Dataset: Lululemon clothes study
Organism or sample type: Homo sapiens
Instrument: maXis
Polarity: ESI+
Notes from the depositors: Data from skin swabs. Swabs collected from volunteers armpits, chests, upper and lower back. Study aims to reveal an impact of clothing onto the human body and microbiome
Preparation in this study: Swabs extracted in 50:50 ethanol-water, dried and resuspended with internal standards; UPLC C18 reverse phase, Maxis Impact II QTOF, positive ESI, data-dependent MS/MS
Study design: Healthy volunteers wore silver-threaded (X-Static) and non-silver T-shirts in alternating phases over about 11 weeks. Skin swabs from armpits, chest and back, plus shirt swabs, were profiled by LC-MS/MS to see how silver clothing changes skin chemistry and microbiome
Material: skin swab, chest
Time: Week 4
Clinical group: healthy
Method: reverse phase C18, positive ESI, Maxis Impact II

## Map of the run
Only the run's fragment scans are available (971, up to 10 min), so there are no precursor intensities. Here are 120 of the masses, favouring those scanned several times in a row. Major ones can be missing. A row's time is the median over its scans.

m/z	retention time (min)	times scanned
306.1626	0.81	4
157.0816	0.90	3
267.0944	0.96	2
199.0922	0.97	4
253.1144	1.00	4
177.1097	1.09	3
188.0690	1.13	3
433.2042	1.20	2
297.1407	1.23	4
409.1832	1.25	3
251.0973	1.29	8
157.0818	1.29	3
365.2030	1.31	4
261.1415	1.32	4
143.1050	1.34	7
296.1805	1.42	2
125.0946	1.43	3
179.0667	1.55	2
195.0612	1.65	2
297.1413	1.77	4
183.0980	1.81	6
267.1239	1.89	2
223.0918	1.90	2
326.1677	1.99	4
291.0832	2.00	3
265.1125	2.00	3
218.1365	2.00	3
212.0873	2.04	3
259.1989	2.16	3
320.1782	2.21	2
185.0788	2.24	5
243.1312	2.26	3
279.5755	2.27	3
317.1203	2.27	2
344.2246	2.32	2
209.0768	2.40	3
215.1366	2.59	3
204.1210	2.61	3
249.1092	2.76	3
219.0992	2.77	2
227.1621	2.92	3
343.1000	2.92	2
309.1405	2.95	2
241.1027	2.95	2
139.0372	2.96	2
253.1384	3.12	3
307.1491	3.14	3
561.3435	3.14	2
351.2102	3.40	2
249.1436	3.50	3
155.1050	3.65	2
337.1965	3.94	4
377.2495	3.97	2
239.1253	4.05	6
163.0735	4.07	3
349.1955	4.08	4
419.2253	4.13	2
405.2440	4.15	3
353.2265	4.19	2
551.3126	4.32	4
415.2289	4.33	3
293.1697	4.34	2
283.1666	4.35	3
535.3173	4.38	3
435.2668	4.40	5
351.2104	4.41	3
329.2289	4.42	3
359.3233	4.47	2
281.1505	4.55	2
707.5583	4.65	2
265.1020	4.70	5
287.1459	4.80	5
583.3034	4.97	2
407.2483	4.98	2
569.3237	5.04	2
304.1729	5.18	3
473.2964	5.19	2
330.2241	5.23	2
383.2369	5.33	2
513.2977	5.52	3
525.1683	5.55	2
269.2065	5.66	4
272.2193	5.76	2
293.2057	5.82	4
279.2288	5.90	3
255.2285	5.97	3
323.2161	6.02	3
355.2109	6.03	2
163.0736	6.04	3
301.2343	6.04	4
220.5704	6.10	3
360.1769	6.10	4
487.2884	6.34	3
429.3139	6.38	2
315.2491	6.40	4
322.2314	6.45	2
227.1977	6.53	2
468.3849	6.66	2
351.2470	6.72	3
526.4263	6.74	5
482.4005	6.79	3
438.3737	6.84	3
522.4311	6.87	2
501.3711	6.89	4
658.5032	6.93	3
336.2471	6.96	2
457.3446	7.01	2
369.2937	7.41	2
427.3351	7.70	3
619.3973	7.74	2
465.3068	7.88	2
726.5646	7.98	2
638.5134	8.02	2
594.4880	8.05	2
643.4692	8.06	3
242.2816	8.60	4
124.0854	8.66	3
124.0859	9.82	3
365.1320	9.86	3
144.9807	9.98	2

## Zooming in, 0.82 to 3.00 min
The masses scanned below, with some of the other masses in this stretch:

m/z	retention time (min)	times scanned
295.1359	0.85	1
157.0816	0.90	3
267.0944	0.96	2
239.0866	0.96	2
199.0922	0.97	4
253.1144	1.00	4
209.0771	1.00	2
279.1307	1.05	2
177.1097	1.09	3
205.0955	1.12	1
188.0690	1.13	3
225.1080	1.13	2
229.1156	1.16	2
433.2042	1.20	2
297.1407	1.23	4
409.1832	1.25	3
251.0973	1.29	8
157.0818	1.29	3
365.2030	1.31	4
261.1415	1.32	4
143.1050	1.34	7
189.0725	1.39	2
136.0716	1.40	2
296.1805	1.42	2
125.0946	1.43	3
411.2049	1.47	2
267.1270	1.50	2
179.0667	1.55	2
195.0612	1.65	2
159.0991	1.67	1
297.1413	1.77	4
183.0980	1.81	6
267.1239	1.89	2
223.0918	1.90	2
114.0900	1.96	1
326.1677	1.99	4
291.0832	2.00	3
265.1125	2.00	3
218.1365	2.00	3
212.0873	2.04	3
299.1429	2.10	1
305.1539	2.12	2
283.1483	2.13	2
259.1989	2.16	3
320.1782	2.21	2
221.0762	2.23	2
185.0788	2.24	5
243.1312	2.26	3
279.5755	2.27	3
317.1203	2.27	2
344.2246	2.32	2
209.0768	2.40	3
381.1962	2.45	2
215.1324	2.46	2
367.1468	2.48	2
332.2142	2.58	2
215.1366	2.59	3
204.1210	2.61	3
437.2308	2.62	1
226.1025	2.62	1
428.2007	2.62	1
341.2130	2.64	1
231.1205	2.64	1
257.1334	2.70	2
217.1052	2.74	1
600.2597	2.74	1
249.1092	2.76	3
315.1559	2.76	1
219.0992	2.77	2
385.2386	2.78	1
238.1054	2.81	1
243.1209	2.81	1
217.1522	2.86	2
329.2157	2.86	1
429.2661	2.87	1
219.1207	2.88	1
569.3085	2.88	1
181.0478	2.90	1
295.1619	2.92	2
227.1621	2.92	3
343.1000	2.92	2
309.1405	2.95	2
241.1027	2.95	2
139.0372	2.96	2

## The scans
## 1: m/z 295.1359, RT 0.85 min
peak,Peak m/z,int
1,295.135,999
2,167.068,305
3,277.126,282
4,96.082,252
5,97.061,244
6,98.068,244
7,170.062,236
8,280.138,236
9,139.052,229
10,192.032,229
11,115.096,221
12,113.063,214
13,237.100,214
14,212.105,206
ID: Losses from the precursor: H2O to 277.126. Small ions: 115.096 C4H11N4+, 96.082 C6H10N+.

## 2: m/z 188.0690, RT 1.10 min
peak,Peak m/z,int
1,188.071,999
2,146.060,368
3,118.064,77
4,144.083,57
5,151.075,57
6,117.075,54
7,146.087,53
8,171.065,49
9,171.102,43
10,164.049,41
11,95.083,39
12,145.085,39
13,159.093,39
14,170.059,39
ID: The ion is C11H10NO2+. (p = 0.94).
Peak formulas, by exact mass: 188.071 = C11H10NO2+ (precursor) | 170.059 = C11H8NO+ (loss of H2O) | 146.060 = C9H8NO+ (loss of C2H2O) | 144.083 = C10H10N+ (loss of CO2) | 118.064 = C8H8N+ (loss of C3H2O2)

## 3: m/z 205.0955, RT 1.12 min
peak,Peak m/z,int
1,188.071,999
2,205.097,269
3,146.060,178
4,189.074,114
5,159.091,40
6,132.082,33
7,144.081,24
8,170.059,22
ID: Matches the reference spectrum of Tryptophan. Formula C11H12N2O2, ion [M+H]+, structure NC(Cc1c[nH]c2ccccc12)C(=O)O. The isomer O=C(O)CNCc1c[nH]c2ccccc12 fits about as well. Belongs to Organoheterocyclic compounds / Indoles and derivatives.
Peak formulas, by exact mass: 205.097 = C11H13N2O2+ (precursor) | 188.071 = C11H10NO2+ (loss of NH3) | 170.059 = C11H8NO+ (loss of H2O + NH3) | 159.091 = C10H11N2+ (loss of CH2O2) | 146.060 = C9H8NO+ (loss of C2H5NO) | 144.081 = C10H10N+ (loss of CH3NO2) | 132.082 = C9H10N+ (loss of C2H3NO2)

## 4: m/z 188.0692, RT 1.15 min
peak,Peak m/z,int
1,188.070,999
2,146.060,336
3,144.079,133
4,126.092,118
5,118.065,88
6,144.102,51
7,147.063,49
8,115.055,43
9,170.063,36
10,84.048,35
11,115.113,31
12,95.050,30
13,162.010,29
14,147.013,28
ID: Elutes with scan 3, and together they fit one molecule, C11H12N2O2, as [M+H]+ there and [M+H-NH3]+ here. The ion is then C11H10NO2+.
Peak formulas, by exact mass: 188.070 = C11H10NO2+ (precursor) | 146.060 = C9H8NO+ (loss of C2H2O) | 144.079 = C10H10N+ (loss of CO2) | 118.065 = C8H8N+ (loss of C3H2O2) | 115.055 = C9H7+ (loss of C2H3NO2) | 95.050 = C6H7O+ (loss of C5H3NO)

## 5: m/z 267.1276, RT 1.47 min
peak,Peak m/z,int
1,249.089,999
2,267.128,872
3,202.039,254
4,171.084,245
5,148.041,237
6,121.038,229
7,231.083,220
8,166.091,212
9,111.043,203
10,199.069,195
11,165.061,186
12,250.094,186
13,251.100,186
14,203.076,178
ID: Unassigned.

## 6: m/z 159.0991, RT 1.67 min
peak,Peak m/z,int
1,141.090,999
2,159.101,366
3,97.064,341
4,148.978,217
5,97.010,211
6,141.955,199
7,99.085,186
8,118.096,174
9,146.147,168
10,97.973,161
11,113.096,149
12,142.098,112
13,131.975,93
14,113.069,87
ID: Losses from the precursor: H2O to 141.090. Small ions: 118.096 C4H12N3O+.

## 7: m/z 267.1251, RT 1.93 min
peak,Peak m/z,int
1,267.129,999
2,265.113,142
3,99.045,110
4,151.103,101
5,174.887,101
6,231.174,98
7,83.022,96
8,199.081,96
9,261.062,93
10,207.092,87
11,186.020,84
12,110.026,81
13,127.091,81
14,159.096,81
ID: No annotation.

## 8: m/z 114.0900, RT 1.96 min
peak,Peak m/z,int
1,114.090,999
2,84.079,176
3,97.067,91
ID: The ion is C6H12NO+. This scan alone may not settle the call. (p = 0.97).
Chance of each structure for C6H11NO [M+H]+: Caprolactam, OC1=NCCCCC1 (0.38) | 4-aminocyclohexan-1-one, NC1CCC(=O)CC1 (0.05) | cyclopentanecarboxamide, NC(=O)C1CCCC1 (0.05) | other (0.52)
Peak formulas, by exact mass: 114.090 = C6H12NO+ (precursor) | 97.067 = C6H9O+ (loss of NH3) | 84.079 = C5H10N+ (loss of CH2O)

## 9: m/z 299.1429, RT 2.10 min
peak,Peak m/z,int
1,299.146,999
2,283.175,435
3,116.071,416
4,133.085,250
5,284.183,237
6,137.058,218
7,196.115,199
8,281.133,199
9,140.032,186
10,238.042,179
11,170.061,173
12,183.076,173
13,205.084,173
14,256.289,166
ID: Losses from the precursor: H2O to 281.133. Small ions: 116.071 C5H10NO2+.

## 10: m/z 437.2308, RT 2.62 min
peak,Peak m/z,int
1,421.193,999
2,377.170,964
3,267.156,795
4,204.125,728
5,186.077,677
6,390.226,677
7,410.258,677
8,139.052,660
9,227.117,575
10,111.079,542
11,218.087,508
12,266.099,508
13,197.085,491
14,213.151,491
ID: Tentative composition C18H38NaO10+. Another ion of the same compound would help confirm this.

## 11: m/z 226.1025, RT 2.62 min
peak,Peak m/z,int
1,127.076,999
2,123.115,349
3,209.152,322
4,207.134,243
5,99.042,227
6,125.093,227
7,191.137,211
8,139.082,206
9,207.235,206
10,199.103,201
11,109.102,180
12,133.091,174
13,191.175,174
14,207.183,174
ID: Tentative composition C9H17NNaO4+. Another ion of the same compound would help confirm this.

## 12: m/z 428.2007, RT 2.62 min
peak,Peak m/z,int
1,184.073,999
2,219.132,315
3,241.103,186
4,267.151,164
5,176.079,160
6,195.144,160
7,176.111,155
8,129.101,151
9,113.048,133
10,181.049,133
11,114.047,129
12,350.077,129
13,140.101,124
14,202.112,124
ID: Tentatively the lipid LPC 9:1;O2 (C17H34NO9P, [M+H]+). This scan alone may not settle the call. (p = 0.68).
Peak formulas, by exact mass: 184.073 = C5H15NO4P+ | 181.049 = C9H9O4+

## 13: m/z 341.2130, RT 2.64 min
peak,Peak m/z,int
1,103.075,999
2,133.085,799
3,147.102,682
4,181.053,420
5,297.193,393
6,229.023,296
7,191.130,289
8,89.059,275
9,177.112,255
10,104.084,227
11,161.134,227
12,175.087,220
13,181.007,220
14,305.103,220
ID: Small ions: 104.084 C3H10N3O+, 89.059 C4H9O2+. Often a marker: 89.059 (polyethylene glycol unit); isomers are possible.

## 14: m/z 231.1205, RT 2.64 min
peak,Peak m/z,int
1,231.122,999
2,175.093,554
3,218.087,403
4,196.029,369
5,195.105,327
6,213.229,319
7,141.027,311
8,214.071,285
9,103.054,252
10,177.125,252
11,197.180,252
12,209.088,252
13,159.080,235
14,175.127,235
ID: Tentative composition C11H19O5+. This scan alone may not settle the call. Some main peaks are unassigned, so the spectrum may be mixed.

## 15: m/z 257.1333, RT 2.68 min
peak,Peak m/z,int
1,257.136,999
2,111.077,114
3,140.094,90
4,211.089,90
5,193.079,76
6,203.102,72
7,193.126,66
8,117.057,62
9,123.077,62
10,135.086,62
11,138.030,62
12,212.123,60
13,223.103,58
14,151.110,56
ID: Tentative composition C11H22NaO5+. Another ion of the same compound would help confirm this.

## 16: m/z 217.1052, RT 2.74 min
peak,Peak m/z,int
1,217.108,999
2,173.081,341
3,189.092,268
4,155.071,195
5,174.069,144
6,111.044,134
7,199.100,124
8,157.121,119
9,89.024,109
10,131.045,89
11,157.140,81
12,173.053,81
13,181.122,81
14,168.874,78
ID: The ion is C10H17O5+. This scan alone may not settle the call.

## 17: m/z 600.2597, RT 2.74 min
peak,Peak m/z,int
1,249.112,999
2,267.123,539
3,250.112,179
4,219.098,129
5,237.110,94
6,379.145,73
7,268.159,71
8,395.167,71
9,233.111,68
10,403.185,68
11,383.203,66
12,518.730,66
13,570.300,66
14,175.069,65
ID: [M+NH4]+ of C28H38O13; probably Lyoniresinol 9'-glucoside, COc1cc(C2c3c(cc(OC)c(O)c3OC)CC(CO)C2COC2OC(CO)C(O)C(O)C2O)cc(OC)c1O or a near isomer. (p = 0.89). Likely class: Lignan glycosides.
Chance of each structure for C28H38O13 [M+NH4]+: Lyoniresinol 9'-glucoside, COc1cc(C2c3c(cc(OC)c(O)c3OC)CC(CO)C2COC2OC(CO)C(O)C(O)C2O)cc(OC)c1O (0.26) | Lyoniresinol 9-glucoside, COc1cc(C2c3c(cc(OC)c(O)c3OC)CC(COC3OC(CO)C(O)C(O)C3O)C2CO)cc(OC)c1O (0.15) | COc1cc(C2c3c(cc(OC)c(OC)c3O)CC(COC3OC(CO)C(O)C(O)C3O)C2CO)cc(O)c1OC (0.07) | other (0.52)
Peak formulas, by exact mass: 395.167 = C20H27O8+ | 383.203 = C20H31O7+ | 379.145 = C12H27O13+ | 267.123 = C14H19O5+ | 249.112 = C14H17O4+ | 237.110 = C13H17O4+

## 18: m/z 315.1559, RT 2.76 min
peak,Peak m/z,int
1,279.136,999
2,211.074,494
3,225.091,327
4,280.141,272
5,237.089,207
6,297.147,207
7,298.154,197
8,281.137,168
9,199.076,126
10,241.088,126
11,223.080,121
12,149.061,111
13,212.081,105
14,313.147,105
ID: Tentative composition C19H23O4+. This scan alone may not settle the call. (p = 0.87).
Peak formulas, by exact mass: 297.147 = C19H21O3+ (loss of H2O) | 279.136 = C19H19O2+ (loss of 2 H2O) | 241.088 = C15H13O3+ (loss of C4H10O) | 237.089 = C16H13O2+ | 225.091 = C15H13O2+ (loss of C4H10O2) | 211.074 = C14H11O2+ (loss of C5H12O2) | 199.076 = C13H11O2+ (loss of C6H12O2) | 149.061 = C9H9O2+ (loss of C10H14O2)

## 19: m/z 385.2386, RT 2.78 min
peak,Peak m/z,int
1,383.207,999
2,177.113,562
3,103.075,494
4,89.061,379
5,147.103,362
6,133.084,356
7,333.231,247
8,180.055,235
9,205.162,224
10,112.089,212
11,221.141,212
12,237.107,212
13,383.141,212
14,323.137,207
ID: Tentative composition C17H37O9+. This scan alone may not settle the call. Some main peaks are unassigned, so the spectrum may be mixed.

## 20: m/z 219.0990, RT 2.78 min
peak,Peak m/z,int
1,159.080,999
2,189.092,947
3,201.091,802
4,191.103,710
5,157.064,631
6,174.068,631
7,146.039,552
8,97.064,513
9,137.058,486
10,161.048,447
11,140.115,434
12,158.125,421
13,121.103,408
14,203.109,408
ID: The ion is C13H15O3+. This scan alone may not settle the call.

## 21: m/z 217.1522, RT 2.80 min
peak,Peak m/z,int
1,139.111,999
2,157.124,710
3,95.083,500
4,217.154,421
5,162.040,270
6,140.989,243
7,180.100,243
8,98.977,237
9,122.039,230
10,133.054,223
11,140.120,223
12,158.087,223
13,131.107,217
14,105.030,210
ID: Tentative composition C10H21N2O3+. This scan alone may not settle the call. Some main peaks are unassigned, so the spectrum may be mixed.

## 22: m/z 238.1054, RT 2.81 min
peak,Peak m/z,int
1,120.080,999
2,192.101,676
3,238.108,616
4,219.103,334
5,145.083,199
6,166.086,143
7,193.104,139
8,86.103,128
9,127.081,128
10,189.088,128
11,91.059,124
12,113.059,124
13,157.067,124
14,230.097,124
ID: Tentatively N-lactoyl-phenylalanine, CC(O)C(=O)NC(Cc1ccccc1)C(=O)O or a related isomer (C12H15NO4, [M+H]+).

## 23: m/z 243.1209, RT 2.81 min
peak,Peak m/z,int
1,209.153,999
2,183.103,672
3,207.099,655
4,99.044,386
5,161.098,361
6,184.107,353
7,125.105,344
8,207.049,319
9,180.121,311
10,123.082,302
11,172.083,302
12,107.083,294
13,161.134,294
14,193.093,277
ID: Losses from the precursor: 2 H2O to 207.099.

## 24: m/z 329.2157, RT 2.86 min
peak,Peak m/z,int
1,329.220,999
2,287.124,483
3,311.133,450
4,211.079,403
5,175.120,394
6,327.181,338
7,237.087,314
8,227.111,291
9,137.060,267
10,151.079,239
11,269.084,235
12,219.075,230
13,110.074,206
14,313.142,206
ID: Tentative composition C15H29N4O4+. This scan alone may not settle the call. Some main peaks are unassigned, so the spectrum may be mixed.

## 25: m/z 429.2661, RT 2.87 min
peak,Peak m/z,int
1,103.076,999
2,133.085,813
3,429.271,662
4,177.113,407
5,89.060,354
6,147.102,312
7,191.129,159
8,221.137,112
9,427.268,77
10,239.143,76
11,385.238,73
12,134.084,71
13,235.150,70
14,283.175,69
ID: [M+H]+ of C19H40O10, probably nonaethylene glycol monomethyl ether, COCCOCCOCCOCCOCCOCCOCCOCCOCCO. (p = 0.72). Likely class: Organooxygen compounds.
Chance of each structure for C19H40O10 [M+H]+: nonaethylene glycol monomethyl ether, COCCOCCOCCOCCOCCOCCOCCOCCOCCO (0.72) | other (0.28)
Peak formulas, by exact mass: 283.175 = C12H27O7+ (loss of C7H14O3) | 235.150 = C18H19+ | 221.137 = C10H21O5+ | 191.129 = C9H19O4+ | 177.113 = C8H17O4+ | 147.102 = C7H15O3+ | 133.085 = C6H13O3+ | 103.076 = C5H11O2+ | 89.060 = C4H9O2+

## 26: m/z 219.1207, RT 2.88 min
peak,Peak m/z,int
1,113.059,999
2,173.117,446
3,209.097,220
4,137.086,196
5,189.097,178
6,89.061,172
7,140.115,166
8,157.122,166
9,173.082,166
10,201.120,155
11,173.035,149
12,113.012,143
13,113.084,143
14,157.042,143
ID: Ion C10H19O5+, likely [M+H]+ of C10H18O5; structure open. This scan alone may not settle the call. (p = 0.91).
Peak formulas, by exact mass: 173.117 = C9H17O3+ (loss of CH2O2) | 173.082 = C8H13O4+ (loss of C2H6O) | 157.122 = C9H17O2+ (loss of CH2O3) | 113.059 = C6H9O2+ (loss of C4H10O3) | 89.061 = C4H9O2+ (loss of C6H10O3)

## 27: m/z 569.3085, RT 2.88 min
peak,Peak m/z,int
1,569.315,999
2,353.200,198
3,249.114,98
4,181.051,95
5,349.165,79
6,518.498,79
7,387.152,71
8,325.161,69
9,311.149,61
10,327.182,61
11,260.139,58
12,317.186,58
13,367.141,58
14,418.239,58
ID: Tentative composition C24H50NaO13+. Another ion of the same compound would help confirm this.

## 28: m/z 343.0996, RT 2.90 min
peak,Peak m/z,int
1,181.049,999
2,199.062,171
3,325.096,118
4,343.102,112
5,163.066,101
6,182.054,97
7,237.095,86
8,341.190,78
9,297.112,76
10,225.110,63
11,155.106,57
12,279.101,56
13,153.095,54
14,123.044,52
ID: Tentative composition C15H19O9+. This scan alone may not settle the call. (p = 0.84).
Peak formulas, by exact mass: 343.102 = C15H19O9+ (precursor) | 225.110 = C12H17O4+ (loss of C3H2O5) | 199.062 = C9H11O5+ (loss of C6H8O4) | 181.049 = C9H9O4+ (loss of C6H10O5) | 155.106 = C9H15O2+ (loss of C6H4O7) | 123.044 = C7H7O2+

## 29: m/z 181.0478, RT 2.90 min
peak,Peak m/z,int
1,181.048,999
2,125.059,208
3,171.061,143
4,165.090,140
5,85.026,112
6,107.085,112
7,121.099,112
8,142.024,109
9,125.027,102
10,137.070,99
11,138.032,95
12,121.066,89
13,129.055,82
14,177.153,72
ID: Tentative composition C9H9O4+. This scan alone may not settle the call.

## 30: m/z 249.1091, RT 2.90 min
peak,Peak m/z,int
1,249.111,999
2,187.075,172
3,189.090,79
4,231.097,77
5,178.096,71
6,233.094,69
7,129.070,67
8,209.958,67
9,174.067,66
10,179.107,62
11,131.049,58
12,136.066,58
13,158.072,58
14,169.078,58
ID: The ion is C14H17O4+. This scan alone may not settle the call.

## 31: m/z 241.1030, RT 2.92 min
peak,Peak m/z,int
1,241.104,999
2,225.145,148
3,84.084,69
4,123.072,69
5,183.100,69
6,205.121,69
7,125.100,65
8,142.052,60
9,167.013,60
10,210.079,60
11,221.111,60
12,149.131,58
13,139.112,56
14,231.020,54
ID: Appears at about the same time as scan 26, and the two masses fit one molecule, C10H18O5, as [M+H]+ there and [M+Na]+ here. That would make the ion C10H18NaO5+.

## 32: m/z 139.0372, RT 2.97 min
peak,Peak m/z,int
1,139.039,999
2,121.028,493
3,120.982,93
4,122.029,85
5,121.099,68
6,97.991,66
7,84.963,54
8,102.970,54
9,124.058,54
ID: Ion C7H7O3+, likely [M+H]+ of C7H6O3; structure open. This scan alone may not settle the call. (p = 0.88).
Chance of each structure for C7H6O3 [M+H]+: Salicylic acid, O=C(O)c1ccccc1O (0.46) | 4-Hydroxybenzoic acid, O=C(O)c1ccc(O)cc1 (0.08) | other (0.46)
Peak formulas, by exact mass: 139.039 = C7H7O3+ (precursor) | 121.028 = C7H5O2+ (loss of H2O)

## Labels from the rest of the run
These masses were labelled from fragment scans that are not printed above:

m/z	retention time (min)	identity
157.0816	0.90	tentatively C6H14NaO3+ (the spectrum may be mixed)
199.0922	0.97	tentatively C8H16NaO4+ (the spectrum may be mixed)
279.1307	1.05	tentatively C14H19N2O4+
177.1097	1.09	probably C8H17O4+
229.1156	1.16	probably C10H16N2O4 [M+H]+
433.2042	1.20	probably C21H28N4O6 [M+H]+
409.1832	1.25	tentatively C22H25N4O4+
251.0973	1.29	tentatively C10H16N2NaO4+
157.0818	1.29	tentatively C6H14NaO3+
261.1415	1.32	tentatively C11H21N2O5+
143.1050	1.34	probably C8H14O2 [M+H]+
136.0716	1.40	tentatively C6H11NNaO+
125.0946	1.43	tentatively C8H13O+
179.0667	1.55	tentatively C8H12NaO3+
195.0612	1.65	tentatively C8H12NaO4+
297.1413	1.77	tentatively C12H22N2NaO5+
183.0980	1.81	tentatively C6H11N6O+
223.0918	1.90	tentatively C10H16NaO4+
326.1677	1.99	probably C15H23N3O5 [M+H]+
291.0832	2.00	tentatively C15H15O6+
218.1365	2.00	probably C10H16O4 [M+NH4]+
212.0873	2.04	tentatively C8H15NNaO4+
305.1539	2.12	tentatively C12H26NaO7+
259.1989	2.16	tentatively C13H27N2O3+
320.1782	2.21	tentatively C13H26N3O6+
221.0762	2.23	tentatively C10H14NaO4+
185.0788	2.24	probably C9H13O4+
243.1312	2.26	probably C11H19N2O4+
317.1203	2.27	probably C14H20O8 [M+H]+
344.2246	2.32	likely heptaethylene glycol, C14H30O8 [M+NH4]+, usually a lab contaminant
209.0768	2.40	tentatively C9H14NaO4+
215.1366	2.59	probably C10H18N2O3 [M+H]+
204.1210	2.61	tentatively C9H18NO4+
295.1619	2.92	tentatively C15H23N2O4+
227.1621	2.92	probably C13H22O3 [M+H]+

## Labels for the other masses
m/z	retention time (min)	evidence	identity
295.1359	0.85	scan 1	not assigned
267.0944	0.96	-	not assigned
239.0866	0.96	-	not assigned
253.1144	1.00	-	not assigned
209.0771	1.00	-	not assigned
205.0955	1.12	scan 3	putatively Tryptophan or an isomer, C11H12N2O2 [M+H]+
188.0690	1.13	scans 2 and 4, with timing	probably [M+H-NH3]+ of the molecule that gives 205.0955 (putatively Tryptophan or an isomer)
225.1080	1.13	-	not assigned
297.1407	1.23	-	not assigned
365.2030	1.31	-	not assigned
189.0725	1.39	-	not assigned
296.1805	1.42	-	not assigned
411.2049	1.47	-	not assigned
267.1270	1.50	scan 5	not assigned
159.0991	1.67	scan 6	not assigned
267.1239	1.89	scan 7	not assigned
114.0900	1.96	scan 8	probably C6H12NO+
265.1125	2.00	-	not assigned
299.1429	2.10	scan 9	not assigned
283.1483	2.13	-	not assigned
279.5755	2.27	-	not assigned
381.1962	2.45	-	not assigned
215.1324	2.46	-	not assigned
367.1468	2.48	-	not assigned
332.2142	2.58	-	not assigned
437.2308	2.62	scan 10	tentatively C18H38NaO10+
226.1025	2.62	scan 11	tentatively C9H17NNaO4+
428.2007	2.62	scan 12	tentatively LPC 9:1;O2, C17H34NO9P [M+H]+
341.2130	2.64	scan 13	not assigned
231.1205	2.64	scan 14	tentatively C11H19O5+ (the spectrum may be mixed)
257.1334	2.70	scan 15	tentatively C11H22NaO5+
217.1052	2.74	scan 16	probably C10H17O5+
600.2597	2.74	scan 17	likely Lyoniresinol 9'-glucoside or an isomer, C28H38O13 [M+NH4]+
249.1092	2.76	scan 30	probably C14H17O4+
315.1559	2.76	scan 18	tentatively C19H23O4+
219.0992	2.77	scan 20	probably C13H15O3+
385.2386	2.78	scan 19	tentatively C17H37O9+ (the spectrum may be mixed)
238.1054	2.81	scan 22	tentatively N-lactoyl-phenylalanine or an isomer, C12H15NO4 [M+H]+
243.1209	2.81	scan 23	not assigned
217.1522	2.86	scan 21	tentatively C10H21N2O3+ (the spectrum may be mixed)
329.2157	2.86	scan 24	tentatively C15H29N4O4+ (the spectrum may be mixed)
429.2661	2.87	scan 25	likely nonaethylene glycol monomethyl ether, C19H40O10 [M+H]+, usually a lab contaminant
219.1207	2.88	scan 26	probably C10H18O5 [M+H]+
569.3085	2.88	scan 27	tentatively C24H50NaO13+
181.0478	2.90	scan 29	tentatively C9H9O4+
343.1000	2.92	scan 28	tentatively C15H19O9+
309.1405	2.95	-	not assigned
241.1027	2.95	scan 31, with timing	probably [M+Na]+ of the molecule that gives 219.1207 (C10H18O5)
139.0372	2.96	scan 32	probably C7H6O3 [M+H]+

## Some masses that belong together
- At 1.12 min, 2 masses probably come from one molecule, putatively Tryptophan or an isomer (C11H12N2O2): 205.0955 [M+H]+ and 188.0690 [M+H-NH3]+.
- At 2.88 min, 2 masses probably come from one molecule, C10H18O5: 219.1207 [M+H]+ and 241.1027 [M+Na]+.